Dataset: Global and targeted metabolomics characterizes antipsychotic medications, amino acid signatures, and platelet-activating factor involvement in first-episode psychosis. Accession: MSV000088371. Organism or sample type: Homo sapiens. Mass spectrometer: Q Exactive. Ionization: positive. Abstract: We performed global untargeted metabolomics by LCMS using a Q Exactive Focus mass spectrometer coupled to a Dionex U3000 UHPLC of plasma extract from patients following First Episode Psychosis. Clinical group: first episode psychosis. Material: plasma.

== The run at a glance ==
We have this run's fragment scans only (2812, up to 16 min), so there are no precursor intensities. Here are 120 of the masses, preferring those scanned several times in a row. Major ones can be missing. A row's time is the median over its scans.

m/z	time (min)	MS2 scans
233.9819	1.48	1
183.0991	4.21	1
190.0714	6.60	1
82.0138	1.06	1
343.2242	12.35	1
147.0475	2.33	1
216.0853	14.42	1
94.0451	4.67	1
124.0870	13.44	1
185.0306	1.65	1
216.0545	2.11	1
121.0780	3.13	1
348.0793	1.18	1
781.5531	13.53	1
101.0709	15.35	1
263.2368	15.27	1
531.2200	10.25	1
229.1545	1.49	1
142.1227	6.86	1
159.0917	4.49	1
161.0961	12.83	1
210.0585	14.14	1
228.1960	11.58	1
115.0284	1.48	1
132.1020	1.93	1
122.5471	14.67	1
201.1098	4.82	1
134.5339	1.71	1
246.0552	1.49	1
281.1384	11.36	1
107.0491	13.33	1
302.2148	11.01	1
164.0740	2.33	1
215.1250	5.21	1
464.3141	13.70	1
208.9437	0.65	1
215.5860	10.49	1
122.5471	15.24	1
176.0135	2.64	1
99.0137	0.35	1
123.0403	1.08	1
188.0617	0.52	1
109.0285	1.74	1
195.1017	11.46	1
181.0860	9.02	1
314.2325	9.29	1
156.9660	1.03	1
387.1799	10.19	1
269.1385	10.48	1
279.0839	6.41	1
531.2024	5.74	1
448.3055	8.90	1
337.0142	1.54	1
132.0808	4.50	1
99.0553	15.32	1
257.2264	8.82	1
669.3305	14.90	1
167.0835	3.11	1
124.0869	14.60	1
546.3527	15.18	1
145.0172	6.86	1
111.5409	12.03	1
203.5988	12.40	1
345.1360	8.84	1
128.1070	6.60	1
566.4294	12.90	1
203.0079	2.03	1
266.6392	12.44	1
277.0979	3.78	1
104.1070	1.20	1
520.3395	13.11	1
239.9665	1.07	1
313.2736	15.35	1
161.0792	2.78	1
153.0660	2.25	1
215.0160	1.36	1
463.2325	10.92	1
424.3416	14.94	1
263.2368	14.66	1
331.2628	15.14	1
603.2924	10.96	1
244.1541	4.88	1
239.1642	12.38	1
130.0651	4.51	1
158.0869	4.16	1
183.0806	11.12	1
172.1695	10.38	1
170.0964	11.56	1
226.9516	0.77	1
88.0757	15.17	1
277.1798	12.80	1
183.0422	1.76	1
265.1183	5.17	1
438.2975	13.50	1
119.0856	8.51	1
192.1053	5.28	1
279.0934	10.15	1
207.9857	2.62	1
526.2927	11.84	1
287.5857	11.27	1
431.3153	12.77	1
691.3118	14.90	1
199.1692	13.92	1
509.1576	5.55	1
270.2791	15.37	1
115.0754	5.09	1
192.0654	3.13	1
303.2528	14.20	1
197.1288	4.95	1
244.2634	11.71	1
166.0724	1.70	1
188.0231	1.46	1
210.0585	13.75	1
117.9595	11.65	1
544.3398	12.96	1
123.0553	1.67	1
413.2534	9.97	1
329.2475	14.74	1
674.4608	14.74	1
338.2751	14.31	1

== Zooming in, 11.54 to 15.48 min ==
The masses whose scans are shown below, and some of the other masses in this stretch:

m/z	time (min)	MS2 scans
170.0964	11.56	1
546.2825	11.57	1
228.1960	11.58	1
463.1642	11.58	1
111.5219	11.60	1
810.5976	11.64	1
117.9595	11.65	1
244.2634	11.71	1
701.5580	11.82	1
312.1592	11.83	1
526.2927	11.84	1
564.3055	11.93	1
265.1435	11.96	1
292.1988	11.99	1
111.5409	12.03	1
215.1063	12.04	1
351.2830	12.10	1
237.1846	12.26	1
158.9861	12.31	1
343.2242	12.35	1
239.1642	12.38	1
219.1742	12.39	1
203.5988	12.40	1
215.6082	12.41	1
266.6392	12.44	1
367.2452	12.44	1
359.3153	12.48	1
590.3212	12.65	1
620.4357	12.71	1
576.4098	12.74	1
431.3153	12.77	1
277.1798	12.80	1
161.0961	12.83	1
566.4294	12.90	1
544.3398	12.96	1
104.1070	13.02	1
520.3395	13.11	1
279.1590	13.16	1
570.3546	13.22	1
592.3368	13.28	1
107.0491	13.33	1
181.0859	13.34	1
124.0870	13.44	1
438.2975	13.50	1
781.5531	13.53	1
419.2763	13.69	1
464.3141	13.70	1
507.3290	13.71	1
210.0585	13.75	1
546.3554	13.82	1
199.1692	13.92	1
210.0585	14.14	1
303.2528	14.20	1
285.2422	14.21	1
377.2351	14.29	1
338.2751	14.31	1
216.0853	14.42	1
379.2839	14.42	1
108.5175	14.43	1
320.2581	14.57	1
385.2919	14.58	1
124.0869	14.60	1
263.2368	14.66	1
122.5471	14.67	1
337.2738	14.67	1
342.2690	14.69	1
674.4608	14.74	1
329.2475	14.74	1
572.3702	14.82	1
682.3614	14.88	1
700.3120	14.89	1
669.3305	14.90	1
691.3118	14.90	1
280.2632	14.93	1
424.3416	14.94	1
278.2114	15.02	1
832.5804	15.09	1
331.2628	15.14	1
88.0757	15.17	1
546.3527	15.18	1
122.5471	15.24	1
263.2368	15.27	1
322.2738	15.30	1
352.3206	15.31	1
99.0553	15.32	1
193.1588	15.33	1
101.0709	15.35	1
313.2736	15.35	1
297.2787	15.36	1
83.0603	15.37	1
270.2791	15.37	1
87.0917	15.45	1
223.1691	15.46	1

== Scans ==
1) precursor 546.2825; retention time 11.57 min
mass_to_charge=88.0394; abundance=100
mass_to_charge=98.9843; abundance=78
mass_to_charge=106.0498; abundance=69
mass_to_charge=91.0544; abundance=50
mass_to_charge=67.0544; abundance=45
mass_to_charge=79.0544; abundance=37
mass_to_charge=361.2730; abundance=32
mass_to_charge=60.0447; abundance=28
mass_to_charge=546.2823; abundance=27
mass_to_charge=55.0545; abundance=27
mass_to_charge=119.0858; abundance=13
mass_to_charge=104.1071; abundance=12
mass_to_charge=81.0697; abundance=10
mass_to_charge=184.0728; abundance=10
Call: A weak lead: LPS 20:4, C26H44NO9P, [M+H]+. Estimated probability 0.56.

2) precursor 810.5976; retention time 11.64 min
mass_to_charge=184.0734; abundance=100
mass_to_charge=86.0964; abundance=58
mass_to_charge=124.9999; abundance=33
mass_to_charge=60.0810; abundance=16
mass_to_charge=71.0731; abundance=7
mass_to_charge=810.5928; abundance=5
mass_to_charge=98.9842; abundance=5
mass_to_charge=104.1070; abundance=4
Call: Assigned ions: 184.0734 C5H15NO4P+, 86.0964 C5H12N+. Fragments are those of a phosphatidylcholine. Mass fits PC 38:4, C46H84NO8P, as [M+H]+. Sum composition; the individual chains are not resolved.

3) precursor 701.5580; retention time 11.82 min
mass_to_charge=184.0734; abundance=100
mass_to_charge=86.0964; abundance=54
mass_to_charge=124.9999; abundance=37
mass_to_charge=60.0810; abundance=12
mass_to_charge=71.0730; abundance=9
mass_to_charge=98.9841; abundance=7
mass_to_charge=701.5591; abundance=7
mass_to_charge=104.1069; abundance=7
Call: [M+H]+ of SM 34:2;O2, C39H77N2O6P (rule-based lipid annotation).

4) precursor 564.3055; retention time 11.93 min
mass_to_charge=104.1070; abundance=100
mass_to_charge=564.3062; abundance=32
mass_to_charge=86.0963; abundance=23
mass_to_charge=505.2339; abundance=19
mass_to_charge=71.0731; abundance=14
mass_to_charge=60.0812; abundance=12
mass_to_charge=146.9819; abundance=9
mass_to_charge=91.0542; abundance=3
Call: Mass differences fit C3H9N to 505.2339. Assigned ions: 505.2339 C25H39NaO7P+, 146.9819 C2H5NaO4P+, 104.1070 C5H14NO+, 86.0963 C5H12N+, 60.0812 C3H10N+. A weak lead: LPC 20:5, C28H48NO7P, [M+Na]+. Estimated probability 0.50.

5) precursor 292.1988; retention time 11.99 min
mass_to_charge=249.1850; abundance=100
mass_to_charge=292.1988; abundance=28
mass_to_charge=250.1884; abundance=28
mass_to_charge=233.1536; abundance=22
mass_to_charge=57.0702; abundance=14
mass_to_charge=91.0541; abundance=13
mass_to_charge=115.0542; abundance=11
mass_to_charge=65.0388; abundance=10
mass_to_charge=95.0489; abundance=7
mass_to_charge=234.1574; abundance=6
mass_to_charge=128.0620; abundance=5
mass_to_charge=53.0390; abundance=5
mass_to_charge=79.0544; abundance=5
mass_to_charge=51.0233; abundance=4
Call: The ion is C18H27O3+. What was isolated is the M+1 isotope of that ion. Estimated probability 0.93.

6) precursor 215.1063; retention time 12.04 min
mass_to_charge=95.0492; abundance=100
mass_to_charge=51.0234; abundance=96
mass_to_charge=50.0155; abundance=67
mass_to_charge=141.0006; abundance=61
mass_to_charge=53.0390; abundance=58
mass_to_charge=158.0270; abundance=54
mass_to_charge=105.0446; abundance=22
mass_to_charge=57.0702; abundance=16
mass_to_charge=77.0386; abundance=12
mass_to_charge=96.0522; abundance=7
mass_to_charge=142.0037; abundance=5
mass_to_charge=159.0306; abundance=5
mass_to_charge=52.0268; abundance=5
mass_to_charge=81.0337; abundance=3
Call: By mass alone: 95.0492 C6H7O+, 77.0386 C6H5+, 57.0702 C4H9+, 53.0390 C4H5+, 51.0234 C4H3+. Candidate ion formulas, none certain: C14H15O2+, score 0.91.

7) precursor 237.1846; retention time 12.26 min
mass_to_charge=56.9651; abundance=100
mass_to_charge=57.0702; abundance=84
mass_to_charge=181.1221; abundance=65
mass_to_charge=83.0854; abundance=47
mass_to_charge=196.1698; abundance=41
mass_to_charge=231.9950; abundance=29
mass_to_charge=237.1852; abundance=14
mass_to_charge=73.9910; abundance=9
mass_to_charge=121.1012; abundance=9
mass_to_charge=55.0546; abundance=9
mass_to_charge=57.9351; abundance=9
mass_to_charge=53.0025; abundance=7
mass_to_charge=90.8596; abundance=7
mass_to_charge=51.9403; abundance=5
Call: Mass differences fit C4H8 to 181.1221. Likely formula C15H24O2 ([M+H]+, ion C15H25O2+). Estimated probability 0.97.
Structure candidates for C15H24O2 [M+H]+, most likely first: 2,6-di-tert-butyl-4-methoxyphenol, COc1cc(C(C)(C)C)c(O)c(C(C)(C)C)c1 (25%); 2,5-Di-tert-butyl-4-methoxyphenol, COc1cc(C(C)(C)C)c(O)cc1C(C)(C)C (10%); 3,5-Di-tert-butyl-4-hydroxybenzyl alcohol, CC(C)(C)c1cc(CO)cc(C(C)(C)C)c1O (5%); something else (60%)

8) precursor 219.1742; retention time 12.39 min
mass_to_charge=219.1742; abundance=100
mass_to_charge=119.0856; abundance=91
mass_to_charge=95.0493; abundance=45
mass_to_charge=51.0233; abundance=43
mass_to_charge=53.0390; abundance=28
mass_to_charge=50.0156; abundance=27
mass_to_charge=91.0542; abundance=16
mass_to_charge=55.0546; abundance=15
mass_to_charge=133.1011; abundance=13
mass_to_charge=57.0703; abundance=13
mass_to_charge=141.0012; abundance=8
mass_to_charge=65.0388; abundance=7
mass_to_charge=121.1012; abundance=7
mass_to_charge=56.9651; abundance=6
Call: Assigned ions: 119.0856 C9H11+, 95.0493 C6H7O+, 53.0390 C4H5+, 51.0233 C4H3+. Likely formula C15H22O ([M+H]+, ion C15H23O+). Estimated probability 0.81.

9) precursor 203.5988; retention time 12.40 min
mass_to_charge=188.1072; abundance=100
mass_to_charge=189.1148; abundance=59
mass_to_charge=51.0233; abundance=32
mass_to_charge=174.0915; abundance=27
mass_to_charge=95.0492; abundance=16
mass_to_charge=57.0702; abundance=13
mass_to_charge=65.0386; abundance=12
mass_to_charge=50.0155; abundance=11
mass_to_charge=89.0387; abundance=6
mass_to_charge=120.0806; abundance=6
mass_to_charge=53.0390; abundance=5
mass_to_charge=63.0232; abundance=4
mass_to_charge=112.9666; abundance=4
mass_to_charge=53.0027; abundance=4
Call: Unknown.

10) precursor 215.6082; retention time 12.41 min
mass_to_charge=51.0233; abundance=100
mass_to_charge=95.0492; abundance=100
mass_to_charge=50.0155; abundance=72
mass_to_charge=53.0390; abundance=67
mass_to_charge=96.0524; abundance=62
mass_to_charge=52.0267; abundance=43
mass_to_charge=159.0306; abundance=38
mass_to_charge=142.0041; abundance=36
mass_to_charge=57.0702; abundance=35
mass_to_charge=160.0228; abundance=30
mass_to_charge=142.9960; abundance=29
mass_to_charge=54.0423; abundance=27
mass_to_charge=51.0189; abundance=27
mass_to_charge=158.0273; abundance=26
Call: Unassigned.

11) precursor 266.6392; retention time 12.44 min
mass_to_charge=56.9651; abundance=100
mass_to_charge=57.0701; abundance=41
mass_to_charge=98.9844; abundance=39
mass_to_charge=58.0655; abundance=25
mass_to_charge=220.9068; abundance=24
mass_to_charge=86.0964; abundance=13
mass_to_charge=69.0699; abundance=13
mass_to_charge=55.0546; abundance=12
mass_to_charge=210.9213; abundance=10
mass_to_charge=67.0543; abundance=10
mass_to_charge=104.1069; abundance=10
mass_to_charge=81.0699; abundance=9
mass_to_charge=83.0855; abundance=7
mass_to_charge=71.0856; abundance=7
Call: By mass alone: 58.0655 C3H8N+, 57.0701 C4H9+, 55.0546 C4H7+.

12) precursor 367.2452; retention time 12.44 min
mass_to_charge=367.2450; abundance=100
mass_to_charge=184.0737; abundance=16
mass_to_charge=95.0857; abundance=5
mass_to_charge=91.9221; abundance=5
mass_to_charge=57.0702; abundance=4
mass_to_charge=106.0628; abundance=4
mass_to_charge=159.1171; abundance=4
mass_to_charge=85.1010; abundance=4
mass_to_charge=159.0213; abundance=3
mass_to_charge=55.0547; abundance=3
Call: By mass alone: 159.1171 C12H15+, 95.0857 C7H11+, 85.1010 C6H13+, 57.0702 C4H9+, 55.0547 C4H7+. Candidate ion formulas, none certain: C19H36NaO5+, score 0.11.

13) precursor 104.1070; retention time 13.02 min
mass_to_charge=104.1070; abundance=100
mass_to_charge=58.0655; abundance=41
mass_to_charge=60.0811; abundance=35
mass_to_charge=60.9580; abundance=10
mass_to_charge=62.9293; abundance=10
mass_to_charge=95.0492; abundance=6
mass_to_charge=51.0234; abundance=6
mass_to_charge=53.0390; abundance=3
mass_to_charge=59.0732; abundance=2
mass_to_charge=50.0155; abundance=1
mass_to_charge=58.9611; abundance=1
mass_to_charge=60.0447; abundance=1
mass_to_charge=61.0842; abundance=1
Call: Mass differences fit C2H6O to 58.0655. Likely Choline, C[N+](C)(C)CCO or a close isomer (C5H14NO, [M]+). Estimated probability 0.79. Class: Organonitrogen compounds.
Structure candidates for C5H14NO [M]+, most likely first: Choline, C[N+](C)(C)CCO (48%); something else (52%)

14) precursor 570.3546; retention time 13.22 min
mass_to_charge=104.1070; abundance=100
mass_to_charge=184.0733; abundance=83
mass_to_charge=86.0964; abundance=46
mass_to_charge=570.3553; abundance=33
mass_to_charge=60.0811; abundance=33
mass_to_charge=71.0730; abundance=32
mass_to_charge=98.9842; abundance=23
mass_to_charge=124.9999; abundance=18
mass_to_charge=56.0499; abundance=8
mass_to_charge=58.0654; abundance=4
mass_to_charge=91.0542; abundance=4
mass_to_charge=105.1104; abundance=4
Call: Level 3: LPC 22:5 | C30H52NO7P | [M+H]+. The chain is known only by its carbons and double bonds.

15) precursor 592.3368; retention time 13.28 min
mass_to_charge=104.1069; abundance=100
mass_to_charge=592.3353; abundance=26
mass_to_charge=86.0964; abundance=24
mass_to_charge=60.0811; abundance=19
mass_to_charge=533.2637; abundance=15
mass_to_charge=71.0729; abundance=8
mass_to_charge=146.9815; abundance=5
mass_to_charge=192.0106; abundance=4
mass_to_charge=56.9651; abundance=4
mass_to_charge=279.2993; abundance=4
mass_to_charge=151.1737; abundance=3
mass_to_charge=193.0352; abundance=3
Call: Elutes with scan 14, and the two masses fit one molecule, C30H52NO7P, as [M+H]+ there and [M+Na]+ here. Mass differences fit C3H9N to 533.2637. Likely the lipid LPC 22:5 (C30H52NO7P, [M+Na]+). Estimated probability 0.86.

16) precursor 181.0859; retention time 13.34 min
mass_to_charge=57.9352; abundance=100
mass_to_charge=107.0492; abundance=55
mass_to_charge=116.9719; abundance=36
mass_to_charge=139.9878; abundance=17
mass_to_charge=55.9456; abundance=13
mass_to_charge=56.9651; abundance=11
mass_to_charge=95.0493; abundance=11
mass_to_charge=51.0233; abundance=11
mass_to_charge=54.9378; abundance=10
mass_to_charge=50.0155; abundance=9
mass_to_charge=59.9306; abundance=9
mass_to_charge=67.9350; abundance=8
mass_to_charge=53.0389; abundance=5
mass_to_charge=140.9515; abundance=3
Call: Tentative composition C10H13O3+. Much of the strong signal is not assigned to this ion.

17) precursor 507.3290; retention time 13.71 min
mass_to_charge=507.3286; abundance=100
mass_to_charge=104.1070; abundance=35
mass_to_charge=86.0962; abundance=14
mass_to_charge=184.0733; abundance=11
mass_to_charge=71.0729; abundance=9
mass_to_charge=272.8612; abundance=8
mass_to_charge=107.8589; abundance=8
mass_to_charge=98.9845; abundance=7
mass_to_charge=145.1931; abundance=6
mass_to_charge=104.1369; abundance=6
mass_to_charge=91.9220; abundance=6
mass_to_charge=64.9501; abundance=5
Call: By mass alone: 104.1070 C5H14NO+, 86.0962 C5H12N+. Commonly read as 104.1070 (choline), though other structures fit.

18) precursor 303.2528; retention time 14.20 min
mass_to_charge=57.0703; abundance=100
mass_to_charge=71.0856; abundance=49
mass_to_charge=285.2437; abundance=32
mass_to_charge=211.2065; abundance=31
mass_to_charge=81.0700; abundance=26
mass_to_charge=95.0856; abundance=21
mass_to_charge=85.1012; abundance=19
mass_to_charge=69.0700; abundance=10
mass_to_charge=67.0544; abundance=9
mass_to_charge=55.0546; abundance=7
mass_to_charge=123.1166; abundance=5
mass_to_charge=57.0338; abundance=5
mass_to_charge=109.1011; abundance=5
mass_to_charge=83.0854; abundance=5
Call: C17H34O4, seen as [M+H]+: MG 14:0. Branching and the place of the chain on the backbone are not determined. (monoacylglycerol)

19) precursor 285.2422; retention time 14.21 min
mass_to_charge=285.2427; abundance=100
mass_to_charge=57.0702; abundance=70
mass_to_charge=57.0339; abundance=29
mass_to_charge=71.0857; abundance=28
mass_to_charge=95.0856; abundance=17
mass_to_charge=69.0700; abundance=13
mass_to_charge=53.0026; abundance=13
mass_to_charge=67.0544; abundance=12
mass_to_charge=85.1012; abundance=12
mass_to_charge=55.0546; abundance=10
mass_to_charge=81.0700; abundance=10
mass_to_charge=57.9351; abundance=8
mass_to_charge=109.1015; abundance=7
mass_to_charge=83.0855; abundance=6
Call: Comes out with scan 18, and the two masses fit one molecule, C17H34O4, as [M+H]+ there and [M+H-H2O]+ here. So this ion is probably C17H33O3+.

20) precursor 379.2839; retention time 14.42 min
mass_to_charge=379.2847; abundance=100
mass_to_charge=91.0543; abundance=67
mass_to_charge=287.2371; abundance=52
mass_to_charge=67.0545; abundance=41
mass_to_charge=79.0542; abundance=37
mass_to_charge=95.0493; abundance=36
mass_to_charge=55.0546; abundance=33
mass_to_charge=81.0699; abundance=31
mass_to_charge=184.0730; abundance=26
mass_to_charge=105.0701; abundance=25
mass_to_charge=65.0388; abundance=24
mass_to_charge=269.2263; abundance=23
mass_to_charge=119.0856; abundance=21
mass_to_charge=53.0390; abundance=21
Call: Fragments: 287.2371 C20H31O+, 91.0543 C7H7+, 67.0545 C5H7+. Precursor ion composition C23H39O4+; no structure assigned.

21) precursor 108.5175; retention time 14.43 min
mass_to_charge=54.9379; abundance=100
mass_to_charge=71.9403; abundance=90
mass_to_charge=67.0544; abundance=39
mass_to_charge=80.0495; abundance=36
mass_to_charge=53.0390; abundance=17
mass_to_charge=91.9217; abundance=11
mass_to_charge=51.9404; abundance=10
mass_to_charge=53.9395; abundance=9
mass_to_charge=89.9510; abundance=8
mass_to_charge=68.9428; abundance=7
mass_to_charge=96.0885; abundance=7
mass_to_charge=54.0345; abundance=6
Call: Reads as inorganic or metal-containing ion. Estimated probability 0.80.

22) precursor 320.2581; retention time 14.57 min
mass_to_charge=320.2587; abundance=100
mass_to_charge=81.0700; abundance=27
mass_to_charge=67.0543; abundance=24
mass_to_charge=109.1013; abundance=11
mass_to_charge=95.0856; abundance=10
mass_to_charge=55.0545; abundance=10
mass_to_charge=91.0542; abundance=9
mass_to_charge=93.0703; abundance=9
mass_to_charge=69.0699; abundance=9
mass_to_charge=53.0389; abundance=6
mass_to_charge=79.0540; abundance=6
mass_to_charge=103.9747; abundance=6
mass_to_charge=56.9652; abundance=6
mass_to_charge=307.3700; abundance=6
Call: The ion is C20H34NO2+. Estimated probability 0.99.

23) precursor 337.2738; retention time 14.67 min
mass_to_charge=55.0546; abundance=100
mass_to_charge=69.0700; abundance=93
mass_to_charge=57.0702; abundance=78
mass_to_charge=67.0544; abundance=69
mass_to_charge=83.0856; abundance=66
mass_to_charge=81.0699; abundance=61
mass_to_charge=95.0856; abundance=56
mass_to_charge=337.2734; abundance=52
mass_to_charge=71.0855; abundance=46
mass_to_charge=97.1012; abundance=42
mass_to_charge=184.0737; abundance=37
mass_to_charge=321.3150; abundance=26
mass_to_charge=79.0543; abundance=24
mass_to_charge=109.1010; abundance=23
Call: By mass alone: 83.0856 C6H11+, 69.0700 C5H9+, 67.0544 C5H7+, 57.0702 C4H9+, 55.0546 C4H7+.

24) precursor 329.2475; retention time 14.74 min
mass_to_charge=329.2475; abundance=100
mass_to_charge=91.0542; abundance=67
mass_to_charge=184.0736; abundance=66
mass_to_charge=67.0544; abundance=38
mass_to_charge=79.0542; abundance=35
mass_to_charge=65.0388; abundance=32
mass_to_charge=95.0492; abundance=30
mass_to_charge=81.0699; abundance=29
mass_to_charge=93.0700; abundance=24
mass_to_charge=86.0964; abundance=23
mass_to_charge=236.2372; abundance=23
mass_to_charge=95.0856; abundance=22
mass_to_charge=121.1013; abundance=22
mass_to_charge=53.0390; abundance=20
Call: By mass alone: 95.0492 C6H7O+, 91.0542 C7H7+, 79.0542 C6H7+, 67.0544 C5H7+, 65.0388 C5H5+. Commonly read as 91.0542 (benzyl or tropylium), though other structures fit.

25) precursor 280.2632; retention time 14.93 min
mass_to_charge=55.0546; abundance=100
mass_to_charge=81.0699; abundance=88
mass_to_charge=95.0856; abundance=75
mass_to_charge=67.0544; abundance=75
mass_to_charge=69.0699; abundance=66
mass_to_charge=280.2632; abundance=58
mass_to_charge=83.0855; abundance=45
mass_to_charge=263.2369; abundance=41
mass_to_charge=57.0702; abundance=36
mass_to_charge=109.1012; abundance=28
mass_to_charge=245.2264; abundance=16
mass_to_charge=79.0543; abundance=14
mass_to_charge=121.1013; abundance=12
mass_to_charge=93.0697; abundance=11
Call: Fragments: 81.0699 C6H9+, 55.0546 C4H7+. The ion is C18H34NO+. Estimated probability 1.00. Class: Fatty Acyls.

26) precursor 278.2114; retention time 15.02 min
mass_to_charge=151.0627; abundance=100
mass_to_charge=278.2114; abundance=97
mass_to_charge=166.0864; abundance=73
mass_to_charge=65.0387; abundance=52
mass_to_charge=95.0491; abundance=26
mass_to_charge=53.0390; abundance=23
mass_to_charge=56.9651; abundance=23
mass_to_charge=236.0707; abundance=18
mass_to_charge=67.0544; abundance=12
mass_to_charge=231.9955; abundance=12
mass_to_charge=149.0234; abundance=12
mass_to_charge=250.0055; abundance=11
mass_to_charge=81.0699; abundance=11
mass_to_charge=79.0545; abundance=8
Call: Peaks explained: 166.0864 C9H12NO2+, 65.0387 C5H5+. 2-Ethylhexyl 4-(dimethylamino)benzoate, CCCCC(CC)COC(=O)c1ccc(N(C)C)cc1; C17H27NO2, [M+H]+. No standard was run. Estimated probability 0.90. Class: Benzene and substituted derivatives.
Structure candidates for C17H27NO2 [M+H]+, most likely first: 2-Ethylhexyl 4-(dimethylamino)benzoate, CCCCC(CC)COC(=O)c1ccc(N(C)C)cc1 (90%); something else (10%)

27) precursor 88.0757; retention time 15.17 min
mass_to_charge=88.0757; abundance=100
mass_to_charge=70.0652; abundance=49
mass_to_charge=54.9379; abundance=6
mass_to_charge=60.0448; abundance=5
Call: Likely formula C4H9NO ([M+H]+, ion C4H10NO+). Estimated probability 0.98.
Structure candidates for C4H9NO [M+H]+, most likely first: 2-(1-Aziridinyl)ethanol, OCCN1CC1 (28%); 1-aminocyclobutan-1-ol, NC1(O)CCC1 (8%); 2-(methylamino)prop-2-en-1-ol, C=C(CO)NC (7%); something else (57%)

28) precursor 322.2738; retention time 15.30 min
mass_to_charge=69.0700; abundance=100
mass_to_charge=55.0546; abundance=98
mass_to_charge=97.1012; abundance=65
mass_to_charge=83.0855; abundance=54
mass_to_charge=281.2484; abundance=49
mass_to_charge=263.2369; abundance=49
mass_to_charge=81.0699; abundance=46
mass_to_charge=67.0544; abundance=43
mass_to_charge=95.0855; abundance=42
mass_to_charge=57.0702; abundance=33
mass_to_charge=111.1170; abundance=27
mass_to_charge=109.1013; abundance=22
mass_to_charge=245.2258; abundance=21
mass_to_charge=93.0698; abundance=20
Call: The ion is C20H36NO2+. Estimated probability 0.97.

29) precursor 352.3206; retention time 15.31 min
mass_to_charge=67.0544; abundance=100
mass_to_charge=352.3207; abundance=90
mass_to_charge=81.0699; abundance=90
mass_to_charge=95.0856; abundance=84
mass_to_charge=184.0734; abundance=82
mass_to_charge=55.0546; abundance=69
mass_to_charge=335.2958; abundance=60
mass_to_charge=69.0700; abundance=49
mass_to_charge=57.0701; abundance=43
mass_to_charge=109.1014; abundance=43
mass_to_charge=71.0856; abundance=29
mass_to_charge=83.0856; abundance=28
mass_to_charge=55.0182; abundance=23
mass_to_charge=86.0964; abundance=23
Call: Fragments: 95.0856 C7H11+, 81.0699 C6H9+, 67.0544 C5H7+. C22H42NO2+ fits the precursor's mass; [M+H]+ of C22H41NO2. Structure not assigned.

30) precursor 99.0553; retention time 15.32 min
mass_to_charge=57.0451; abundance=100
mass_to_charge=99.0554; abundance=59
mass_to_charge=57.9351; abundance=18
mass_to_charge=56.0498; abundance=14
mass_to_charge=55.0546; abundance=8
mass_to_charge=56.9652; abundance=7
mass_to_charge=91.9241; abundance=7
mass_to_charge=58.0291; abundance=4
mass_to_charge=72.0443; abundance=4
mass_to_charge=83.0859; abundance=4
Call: Likely formula C4H6N2O ([M+H]+, ion C4H7N2O+). Estimated probability 0.91.
Structure candidates, most likely first: N-cyano-N-methylacetamide, CC(=O)N(C)C#N as [M+H]+ (6%); CC(=O)NNC(C)=O as [M+H-H2O]+ (6%); something else (88%)

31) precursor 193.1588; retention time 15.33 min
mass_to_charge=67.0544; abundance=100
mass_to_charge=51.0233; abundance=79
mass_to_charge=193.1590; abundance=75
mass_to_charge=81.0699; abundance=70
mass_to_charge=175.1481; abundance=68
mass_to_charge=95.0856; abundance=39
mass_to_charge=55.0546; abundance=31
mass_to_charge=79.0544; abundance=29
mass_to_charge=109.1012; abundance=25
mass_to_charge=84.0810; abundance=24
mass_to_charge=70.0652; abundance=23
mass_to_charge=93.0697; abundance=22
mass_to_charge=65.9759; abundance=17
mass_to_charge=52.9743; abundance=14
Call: Peaks explained: 175.1481 C13H19+, 95.0856 C7H11+, 81.0699 C6H9+, 67.0544 C5H7+, 55.0546 C4H7+, 51.0233 C4H3+. The ion is best explained as C13H21O+.

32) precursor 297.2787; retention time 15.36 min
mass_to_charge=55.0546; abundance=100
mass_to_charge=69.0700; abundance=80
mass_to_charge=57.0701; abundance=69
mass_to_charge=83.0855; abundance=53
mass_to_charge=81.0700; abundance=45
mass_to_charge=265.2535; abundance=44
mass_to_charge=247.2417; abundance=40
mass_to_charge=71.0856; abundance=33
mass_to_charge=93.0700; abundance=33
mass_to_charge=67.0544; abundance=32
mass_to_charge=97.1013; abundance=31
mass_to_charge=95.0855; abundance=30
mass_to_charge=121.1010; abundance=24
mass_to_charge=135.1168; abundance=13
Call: Mass differences fit CH4O to 265.2535. A weak lead: FA 18:1 methyl ester, C19H36O2, [M+H]+. Estimated probability 0.64.

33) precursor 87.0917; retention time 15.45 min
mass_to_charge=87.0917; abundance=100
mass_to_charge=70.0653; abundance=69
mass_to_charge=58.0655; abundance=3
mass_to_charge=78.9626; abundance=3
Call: Assigned product ions: 70.0653 C4H8N+, 58.0655 C3H8N+. Likely formula C4H10N2 ([M+H]+, ion C4H11N2+). Estimated probability 0.90.
Structure candidates for C4H10N2 [M+H]+, most likely first: 3-iminobutan-1-amine, CC(=N)CCN (9%); 2-methylprop-1-ene-1,1-diamine, CC(C)=C(N)N (6%); N'-prop-2-enylmethanediamine, C=CCNCN (4%); something else (81%)

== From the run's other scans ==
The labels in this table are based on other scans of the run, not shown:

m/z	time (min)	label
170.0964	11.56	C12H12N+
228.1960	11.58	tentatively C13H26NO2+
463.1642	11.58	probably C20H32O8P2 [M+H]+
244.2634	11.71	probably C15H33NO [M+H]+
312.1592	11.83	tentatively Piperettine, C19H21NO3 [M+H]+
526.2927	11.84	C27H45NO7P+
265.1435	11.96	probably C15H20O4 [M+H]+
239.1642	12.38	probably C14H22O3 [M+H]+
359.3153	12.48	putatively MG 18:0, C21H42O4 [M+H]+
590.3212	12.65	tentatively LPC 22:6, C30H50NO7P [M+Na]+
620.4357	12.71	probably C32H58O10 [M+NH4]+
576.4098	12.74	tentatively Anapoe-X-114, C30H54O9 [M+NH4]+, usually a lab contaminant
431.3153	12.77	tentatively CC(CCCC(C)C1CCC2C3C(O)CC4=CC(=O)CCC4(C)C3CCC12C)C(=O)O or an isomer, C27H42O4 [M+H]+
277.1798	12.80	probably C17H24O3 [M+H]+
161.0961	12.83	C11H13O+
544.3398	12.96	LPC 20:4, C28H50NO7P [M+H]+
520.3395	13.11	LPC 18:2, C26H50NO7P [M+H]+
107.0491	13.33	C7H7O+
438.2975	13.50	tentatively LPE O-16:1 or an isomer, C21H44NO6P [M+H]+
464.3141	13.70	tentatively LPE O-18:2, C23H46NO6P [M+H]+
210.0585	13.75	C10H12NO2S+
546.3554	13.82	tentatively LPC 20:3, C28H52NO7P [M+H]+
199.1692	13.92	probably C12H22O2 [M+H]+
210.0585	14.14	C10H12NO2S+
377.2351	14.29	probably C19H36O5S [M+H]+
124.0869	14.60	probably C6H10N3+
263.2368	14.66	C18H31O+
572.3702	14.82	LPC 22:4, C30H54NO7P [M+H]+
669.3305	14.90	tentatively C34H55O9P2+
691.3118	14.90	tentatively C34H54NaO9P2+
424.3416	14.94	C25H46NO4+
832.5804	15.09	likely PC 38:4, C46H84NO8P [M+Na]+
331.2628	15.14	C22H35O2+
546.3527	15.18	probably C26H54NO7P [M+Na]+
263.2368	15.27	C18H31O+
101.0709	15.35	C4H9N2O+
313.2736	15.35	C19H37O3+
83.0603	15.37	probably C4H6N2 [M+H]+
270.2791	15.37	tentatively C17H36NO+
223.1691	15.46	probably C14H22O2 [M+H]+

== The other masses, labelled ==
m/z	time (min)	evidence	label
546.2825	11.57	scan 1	tentatively LPS 20:4, C26H44NO9P [M+H]+
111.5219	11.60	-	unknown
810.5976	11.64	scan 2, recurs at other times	PC 38:4, C46H84NO8P [M+H]+ (perhaps background, or a peak's tail)
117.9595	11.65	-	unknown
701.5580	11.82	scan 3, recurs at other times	SM 34:2;O2, C39H77N2O6P [M+H]+ (perhaps background, or a peak's tail)
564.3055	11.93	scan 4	tentatively LPC 20:5, C28H48NO7P [M+Na]+
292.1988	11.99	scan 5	perhaps an isotope peak of C18H27O3+
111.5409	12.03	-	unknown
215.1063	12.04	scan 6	unknown
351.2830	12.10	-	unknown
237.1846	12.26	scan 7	probably C15H24O2 [M+H]+
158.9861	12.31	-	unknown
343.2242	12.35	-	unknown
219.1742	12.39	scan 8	probably C15H22O [M+H]+
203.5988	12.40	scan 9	unknown
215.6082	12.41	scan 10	unknown
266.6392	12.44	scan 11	unknown
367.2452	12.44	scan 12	unknown
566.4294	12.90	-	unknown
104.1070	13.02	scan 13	likely Choline or an isomer, C5H14NO [M]+
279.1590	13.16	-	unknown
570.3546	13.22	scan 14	LPC 22:5, C30H52NO7P [M+H]+
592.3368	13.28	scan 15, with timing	probably [M+Na]+ of the molecule that gives 570.3546 (LPC 22:5)
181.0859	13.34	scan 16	tentatively C10H13O3+ (the spectrum may be mixed)
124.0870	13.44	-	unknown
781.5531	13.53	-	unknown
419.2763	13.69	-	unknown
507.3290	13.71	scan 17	unknown
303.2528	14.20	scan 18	putatively MG 14:0, C17H34O4 [M+H]+
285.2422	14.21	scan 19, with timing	probably [M+H-H2O]+ of the molecule that gives 303.2528 (putatively MG 14:0)
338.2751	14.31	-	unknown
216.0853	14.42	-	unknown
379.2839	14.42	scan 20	C23H39O4+
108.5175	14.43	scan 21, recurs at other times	probably an inorganic or metal-containing ion (perhaps background, or a peak's tail)
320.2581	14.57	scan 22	C20H34NO2+
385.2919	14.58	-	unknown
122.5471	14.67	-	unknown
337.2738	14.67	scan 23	unknown
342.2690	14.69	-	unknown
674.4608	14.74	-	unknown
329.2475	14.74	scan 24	unknown
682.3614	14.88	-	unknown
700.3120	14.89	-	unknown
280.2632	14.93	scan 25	C18H34NO+
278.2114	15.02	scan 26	2-Ethylhexyl 4-(dimethylamino)benzoate, C17H27NO2 [M+H]+
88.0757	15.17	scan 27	probably C4H9NO [M+H]+
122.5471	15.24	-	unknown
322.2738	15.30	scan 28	C20H36NO2+
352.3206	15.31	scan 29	probably C22H41NO2 [M+H]+
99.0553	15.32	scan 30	probably C4H6N2O [M+H]+
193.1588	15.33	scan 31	C13H21O+
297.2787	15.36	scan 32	tentatively FA 18:1 methyl ester, C19H36O2 [M+H]+
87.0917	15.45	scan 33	probably C4H10N2 [M+H]+

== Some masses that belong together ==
- At 13.22 min, 2 masses probably come from one molecule, LPC 22:5 (C30H52NO7P): 570.3546 [M+H]+ and 592.3368 [M+Na]+.
- At 14.20 min, 2 masses probably come from one molecule, putatively MG 14:0 (C17H34O4): 303.2528 [M+H]+ and 285.2422 [M+H-H2O]+.